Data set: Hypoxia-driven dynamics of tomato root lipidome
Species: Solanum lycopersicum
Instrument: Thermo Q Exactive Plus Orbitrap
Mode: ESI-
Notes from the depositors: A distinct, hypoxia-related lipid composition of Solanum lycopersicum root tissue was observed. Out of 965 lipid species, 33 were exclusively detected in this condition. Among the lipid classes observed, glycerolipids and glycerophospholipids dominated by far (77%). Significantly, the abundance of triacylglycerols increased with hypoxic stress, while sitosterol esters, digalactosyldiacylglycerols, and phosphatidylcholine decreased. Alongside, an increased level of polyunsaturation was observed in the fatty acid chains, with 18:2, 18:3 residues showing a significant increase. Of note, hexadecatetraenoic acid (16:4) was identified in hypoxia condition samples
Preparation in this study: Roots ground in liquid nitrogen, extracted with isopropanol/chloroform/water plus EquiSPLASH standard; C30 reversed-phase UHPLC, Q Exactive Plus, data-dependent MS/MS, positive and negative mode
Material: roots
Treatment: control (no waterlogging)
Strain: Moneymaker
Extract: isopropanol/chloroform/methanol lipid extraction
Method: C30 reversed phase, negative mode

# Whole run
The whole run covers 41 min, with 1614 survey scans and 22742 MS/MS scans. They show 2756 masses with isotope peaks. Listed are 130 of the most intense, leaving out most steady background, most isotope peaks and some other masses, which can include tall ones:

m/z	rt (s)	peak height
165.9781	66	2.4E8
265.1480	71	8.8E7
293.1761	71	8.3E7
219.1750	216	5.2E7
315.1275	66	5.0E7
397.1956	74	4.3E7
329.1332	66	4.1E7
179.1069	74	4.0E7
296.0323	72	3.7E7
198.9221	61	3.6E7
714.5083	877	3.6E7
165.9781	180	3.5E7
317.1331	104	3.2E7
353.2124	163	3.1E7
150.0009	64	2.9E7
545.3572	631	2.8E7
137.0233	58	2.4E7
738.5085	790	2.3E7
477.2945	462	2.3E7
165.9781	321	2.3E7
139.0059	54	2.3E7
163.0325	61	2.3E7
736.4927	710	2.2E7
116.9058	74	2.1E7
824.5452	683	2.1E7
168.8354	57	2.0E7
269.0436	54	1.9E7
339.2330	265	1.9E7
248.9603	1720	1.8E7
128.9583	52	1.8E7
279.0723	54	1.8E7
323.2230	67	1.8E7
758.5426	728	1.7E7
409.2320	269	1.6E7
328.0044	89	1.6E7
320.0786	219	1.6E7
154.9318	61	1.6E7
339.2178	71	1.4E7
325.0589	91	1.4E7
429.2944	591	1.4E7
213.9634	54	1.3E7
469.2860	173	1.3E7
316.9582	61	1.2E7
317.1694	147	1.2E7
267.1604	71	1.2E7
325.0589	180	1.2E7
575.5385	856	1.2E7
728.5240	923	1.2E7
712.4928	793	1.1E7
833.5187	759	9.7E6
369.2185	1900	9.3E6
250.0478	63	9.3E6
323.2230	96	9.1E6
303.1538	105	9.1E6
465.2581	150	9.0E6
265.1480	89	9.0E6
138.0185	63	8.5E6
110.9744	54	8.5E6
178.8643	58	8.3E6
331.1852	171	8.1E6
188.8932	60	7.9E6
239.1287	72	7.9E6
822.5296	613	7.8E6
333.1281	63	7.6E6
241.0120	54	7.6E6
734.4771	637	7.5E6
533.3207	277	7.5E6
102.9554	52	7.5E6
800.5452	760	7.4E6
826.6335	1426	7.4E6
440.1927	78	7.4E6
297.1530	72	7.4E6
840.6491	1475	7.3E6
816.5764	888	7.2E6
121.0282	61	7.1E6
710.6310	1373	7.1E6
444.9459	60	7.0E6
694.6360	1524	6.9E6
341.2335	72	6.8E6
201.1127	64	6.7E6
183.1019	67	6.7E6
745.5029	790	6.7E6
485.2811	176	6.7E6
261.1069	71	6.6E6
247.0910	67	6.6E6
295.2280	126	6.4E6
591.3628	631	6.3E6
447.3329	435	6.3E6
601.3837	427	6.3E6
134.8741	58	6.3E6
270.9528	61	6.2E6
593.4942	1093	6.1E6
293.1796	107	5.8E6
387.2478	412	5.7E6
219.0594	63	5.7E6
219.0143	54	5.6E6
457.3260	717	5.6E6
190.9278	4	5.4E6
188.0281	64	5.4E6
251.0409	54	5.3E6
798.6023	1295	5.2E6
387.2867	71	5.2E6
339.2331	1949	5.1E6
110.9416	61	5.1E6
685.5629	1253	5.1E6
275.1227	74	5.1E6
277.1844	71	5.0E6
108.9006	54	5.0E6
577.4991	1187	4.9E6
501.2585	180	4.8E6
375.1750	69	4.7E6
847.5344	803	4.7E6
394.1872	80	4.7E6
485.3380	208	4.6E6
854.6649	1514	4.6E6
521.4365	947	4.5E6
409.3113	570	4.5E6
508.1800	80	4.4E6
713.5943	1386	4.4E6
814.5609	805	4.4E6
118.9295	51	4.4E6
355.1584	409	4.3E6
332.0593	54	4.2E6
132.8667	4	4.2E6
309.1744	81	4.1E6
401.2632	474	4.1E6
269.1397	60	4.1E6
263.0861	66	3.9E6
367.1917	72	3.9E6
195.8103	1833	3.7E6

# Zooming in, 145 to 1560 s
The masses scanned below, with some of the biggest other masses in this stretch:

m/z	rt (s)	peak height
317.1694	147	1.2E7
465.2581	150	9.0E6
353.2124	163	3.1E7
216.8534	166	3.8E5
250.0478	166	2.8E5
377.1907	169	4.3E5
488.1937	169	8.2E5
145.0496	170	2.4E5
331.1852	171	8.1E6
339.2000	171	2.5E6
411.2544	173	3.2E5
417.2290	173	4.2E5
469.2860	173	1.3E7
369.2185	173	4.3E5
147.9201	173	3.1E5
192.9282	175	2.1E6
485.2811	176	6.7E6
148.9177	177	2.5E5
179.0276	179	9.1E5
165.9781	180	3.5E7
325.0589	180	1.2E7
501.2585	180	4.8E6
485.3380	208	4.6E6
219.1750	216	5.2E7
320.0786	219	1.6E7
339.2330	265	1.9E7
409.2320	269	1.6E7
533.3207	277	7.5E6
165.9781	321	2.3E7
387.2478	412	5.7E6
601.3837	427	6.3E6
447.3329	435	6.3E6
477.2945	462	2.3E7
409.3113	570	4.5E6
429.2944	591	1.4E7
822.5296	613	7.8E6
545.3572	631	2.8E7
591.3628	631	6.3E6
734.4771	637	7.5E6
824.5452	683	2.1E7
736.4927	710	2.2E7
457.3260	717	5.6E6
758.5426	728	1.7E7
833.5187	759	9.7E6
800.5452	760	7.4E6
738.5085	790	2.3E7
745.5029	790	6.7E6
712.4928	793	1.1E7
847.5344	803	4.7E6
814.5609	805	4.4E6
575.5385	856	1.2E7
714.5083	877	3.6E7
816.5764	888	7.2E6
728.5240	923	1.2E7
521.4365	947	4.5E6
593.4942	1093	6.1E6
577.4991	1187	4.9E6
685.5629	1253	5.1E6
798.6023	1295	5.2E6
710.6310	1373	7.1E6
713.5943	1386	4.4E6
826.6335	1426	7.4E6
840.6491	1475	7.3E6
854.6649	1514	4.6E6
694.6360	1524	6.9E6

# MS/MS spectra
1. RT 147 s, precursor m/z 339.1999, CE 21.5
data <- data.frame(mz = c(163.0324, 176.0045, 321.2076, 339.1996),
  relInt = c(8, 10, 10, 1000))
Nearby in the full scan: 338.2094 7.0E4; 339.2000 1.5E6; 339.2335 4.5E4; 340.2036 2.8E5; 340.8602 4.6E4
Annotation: Ion formula probably C19H31O3S-. A better scan would help confirm this.

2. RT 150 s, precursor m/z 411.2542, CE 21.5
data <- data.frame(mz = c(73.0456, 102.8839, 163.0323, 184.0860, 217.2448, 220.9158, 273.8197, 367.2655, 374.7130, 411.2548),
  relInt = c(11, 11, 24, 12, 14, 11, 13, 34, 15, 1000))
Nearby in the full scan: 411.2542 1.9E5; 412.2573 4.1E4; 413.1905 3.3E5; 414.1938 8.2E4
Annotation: Ion formula probably C26H35O4-. A better scan would help confirm this.

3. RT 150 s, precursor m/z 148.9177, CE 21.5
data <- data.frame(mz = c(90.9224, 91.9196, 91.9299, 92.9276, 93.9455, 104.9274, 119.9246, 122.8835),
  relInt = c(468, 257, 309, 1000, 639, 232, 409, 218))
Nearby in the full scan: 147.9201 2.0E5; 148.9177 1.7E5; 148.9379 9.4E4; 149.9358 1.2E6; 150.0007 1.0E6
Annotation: Reads as inorganic or metal-containing ion. (p = 0.80)

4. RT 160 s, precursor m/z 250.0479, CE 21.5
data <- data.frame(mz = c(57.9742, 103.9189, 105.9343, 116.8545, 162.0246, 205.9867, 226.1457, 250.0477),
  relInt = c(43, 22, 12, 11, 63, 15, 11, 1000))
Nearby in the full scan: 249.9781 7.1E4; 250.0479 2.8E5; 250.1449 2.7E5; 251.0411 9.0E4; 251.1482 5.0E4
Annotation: Ion formula probably C11H12N3S2-. The spectrum may be mixed.

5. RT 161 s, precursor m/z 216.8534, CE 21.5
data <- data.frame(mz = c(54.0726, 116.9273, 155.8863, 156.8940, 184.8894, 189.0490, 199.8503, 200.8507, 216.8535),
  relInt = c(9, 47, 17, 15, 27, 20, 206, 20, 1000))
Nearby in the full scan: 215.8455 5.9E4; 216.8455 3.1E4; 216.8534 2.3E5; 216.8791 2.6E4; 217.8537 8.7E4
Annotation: Reads as inorganic or metal-containing ion. (p = 0.80)

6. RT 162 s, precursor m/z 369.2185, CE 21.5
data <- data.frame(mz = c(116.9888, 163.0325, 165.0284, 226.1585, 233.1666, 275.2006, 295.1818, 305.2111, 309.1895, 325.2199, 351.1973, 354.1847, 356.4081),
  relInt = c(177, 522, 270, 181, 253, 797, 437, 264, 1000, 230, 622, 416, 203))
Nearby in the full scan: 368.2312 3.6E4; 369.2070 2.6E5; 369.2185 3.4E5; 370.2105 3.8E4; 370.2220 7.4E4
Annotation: Ion formula probably C22H29N2O3-. A better scan would help confirm this. The spectrum may be mixed.

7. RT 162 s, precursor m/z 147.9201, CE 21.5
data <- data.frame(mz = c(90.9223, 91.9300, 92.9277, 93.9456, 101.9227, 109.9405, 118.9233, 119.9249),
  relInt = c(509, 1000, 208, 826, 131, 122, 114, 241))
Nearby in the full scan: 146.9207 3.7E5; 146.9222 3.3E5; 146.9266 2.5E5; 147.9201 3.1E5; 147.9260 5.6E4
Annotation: Reads as inorganic or metal-containing ion. (p = 0.80)

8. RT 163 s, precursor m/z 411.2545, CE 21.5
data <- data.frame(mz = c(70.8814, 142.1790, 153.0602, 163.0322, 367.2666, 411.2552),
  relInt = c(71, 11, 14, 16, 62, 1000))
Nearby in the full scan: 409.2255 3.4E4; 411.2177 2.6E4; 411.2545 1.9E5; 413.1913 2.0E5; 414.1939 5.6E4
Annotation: Ion formula probably C26H35O4-. A better scan would help confirm this.

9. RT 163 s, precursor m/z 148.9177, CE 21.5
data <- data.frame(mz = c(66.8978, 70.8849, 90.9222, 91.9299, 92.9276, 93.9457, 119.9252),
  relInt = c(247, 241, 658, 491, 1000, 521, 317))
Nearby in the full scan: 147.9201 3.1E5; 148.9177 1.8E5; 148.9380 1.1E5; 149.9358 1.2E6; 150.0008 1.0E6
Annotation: Reads as inorganic or metal-containing ion. (p = 0.80)

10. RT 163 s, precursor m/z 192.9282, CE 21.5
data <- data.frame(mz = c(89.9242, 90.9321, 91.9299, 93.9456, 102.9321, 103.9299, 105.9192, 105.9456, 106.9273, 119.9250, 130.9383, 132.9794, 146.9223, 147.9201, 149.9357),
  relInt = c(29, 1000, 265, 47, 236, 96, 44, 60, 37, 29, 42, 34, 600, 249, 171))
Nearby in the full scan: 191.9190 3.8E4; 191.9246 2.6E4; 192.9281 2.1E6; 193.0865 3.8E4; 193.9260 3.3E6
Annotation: Reads as inorganic or metal-containing ion. (p = 0.80)

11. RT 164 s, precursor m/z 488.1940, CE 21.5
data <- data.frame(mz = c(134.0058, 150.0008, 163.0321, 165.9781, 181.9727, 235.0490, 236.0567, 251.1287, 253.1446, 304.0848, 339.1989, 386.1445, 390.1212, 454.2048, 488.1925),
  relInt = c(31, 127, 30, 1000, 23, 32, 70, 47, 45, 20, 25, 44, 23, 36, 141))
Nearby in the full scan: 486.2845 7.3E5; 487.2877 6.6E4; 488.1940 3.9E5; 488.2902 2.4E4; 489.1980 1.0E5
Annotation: C26H34NO4S2-; most likely C26H35NO4S2 as [M-H]-. No structure assigned. (p = 0.74)

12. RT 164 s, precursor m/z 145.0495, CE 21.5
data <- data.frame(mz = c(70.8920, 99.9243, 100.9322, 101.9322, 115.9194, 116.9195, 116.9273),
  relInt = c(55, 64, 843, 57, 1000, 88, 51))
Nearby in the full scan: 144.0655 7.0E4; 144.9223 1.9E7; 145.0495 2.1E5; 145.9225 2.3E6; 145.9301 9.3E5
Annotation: Reads as inorganic or metal-containing ion. (p = 0.80) The spectrum may be mixed.

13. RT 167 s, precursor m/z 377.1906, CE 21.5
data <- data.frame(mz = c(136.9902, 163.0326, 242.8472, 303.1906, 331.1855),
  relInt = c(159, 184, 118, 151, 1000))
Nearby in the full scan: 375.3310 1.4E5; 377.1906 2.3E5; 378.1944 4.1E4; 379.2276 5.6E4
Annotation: Mass differences fit CH2O2 to 331.1855, C2H2O3 to 303.1906. Candidate ion formulas, none certain: C20H29N2O3S- 0.71. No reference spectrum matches.

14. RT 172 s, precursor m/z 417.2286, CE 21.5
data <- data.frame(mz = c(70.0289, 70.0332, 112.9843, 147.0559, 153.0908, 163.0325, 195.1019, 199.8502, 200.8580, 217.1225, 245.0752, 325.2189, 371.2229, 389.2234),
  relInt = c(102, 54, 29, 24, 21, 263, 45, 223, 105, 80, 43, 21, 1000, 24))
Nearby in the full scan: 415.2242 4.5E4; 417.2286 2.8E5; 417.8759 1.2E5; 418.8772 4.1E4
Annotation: Mass differences fit CH2O2 to 371.2229. Ion formula probably C24H33O6-. This ion alone may not settle the call. (p = 0.83)

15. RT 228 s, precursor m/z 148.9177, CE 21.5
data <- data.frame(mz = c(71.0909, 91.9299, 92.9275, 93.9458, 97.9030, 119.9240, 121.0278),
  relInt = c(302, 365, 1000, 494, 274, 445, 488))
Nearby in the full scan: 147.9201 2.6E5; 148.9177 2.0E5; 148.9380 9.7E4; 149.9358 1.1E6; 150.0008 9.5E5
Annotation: Reads as inorganic or metal-containing ion. A better scan would help confirm this. (p = 0.78)

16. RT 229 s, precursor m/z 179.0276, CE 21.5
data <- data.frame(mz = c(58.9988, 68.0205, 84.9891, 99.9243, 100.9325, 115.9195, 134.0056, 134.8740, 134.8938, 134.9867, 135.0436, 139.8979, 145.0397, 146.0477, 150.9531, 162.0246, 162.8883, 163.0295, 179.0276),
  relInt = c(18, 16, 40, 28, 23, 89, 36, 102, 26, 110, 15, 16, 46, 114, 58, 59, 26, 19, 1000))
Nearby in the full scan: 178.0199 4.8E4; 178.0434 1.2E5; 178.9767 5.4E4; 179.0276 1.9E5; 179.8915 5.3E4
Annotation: Mass differences fit H2S to 145.0397, CH3NO to 134.0056. Formula: undetermined. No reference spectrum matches.

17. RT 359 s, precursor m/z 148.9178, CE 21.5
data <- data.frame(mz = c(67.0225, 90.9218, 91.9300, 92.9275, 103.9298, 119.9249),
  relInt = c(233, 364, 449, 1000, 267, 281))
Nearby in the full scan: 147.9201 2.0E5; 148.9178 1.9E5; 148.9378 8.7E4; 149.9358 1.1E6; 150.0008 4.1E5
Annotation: Reads as inorganic or metal-containing ion. (p = 0.80)

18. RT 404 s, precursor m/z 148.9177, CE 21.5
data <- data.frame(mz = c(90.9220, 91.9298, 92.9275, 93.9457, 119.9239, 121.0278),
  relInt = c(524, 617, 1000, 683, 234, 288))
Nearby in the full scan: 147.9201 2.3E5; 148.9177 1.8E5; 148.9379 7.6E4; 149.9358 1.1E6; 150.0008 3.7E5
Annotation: Reads as inorganic or metal-containing ion. (p = 0.80)

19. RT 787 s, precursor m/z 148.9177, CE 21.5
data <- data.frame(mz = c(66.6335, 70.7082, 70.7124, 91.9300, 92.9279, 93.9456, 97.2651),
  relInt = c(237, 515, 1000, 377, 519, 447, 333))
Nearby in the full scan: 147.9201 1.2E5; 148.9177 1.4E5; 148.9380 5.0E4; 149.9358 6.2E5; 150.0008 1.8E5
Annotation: Reads as inorganic or metal-containing ion. A better scan would help confirm this. (p = 0.78)

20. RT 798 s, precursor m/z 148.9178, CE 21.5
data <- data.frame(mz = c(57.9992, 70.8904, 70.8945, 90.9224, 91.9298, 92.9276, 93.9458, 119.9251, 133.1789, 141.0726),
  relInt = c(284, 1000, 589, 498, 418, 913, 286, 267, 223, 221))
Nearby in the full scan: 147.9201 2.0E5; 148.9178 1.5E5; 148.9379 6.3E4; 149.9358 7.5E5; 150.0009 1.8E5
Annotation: Reads as inorganic or metal-containing ion. (p = 0.80)

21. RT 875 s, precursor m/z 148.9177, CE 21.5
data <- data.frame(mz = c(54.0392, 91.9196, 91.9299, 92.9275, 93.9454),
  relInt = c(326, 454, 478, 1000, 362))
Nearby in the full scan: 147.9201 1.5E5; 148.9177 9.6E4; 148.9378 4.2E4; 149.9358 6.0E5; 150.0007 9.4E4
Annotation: Reads as inorganic or metal-containing ion. (p = 0.65)

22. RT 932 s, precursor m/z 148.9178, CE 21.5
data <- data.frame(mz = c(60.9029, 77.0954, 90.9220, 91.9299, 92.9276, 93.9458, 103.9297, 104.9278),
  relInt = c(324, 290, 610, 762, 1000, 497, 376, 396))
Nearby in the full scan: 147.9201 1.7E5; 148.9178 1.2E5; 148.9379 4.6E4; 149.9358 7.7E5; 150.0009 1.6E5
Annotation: Reads as inorganic or metal-containing ion. (p = 0.80)

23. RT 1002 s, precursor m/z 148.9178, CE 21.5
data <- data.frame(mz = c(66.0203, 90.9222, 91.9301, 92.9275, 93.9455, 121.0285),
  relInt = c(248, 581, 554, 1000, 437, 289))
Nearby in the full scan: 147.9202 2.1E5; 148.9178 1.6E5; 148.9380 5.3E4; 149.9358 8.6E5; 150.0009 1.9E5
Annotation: Reads as inorganic or metal-containing ion. (p = 0.80)

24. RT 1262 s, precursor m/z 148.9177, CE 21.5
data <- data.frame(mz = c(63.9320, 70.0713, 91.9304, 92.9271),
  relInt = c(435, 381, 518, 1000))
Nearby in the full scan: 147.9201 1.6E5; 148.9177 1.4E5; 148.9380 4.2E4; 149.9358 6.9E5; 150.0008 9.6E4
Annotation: Reads as inorganic or metal-containing ion. (p = 0.65)

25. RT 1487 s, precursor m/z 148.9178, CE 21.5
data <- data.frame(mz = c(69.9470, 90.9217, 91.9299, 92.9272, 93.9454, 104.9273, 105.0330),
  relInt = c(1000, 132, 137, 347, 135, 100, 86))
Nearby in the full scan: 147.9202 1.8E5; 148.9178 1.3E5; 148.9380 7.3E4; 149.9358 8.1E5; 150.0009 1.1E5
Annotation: Reads as inorganic or metal-containing ion. (p = 0.80)

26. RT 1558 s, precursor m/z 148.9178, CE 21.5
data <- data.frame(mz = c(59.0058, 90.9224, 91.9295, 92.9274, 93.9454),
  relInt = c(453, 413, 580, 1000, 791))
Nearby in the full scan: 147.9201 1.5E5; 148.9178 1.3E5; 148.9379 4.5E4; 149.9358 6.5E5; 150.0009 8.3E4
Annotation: Reads as inorganic or metal-containing ion. (p = 0.80)

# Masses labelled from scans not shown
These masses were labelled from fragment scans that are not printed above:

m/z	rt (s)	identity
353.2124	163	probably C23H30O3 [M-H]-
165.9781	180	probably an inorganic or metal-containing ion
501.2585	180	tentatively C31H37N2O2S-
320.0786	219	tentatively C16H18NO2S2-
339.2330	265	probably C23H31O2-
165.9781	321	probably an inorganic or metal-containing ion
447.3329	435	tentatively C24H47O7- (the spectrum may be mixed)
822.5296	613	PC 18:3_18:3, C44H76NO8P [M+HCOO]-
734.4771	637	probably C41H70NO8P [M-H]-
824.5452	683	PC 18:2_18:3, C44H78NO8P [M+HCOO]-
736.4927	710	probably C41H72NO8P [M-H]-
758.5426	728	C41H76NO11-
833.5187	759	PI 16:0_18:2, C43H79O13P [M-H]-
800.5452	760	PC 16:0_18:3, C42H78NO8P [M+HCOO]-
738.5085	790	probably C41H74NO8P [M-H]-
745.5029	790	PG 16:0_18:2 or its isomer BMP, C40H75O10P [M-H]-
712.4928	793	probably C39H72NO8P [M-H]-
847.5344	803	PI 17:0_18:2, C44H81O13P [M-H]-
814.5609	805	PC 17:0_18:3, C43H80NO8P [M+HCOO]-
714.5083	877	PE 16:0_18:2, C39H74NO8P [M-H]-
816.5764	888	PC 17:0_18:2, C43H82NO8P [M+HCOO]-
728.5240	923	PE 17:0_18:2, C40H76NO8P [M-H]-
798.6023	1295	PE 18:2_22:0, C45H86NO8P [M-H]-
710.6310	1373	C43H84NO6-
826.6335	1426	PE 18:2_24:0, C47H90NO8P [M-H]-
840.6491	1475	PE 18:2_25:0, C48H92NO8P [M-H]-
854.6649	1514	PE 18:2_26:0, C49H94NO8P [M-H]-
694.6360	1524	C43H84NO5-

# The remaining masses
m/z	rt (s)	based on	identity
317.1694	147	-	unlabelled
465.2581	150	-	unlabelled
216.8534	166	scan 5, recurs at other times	probably an inorganic or metal-containing ion (perhaps background, or a peak's tail)
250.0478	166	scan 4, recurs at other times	tentatively C11H12N3S2- (the spectrum may be mixed) (perhaps background, or a peak's tail)
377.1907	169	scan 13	unlabelled
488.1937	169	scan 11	probably C26H35NO4S2 [M-H]-
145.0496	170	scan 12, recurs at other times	probably an inorganic or metal-containing ion (perhaps background, or a peak's tail)
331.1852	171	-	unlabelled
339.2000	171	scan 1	tentatively C19H31O3S-
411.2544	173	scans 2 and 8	tentatively C26H35O4-
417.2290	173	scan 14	tentatively C24H33O6-
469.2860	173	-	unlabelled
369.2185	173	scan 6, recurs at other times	tentatively C22H29N2O3- (the spectrum may be mixed) (perhaps background, or a peak's tail)
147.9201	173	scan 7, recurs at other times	probably an inorganic or metal-containing ion (perhaps background, or a peak's tail)
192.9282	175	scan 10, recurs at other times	probably an inorganic or metal-containing ion (perhaps background, or a peak's tail)
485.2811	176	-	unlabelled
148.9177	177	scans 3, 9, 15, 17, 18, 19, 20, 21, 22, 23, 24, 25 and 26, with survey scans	probably an isotope peak of 146.9207
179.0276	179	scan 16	unlabelled
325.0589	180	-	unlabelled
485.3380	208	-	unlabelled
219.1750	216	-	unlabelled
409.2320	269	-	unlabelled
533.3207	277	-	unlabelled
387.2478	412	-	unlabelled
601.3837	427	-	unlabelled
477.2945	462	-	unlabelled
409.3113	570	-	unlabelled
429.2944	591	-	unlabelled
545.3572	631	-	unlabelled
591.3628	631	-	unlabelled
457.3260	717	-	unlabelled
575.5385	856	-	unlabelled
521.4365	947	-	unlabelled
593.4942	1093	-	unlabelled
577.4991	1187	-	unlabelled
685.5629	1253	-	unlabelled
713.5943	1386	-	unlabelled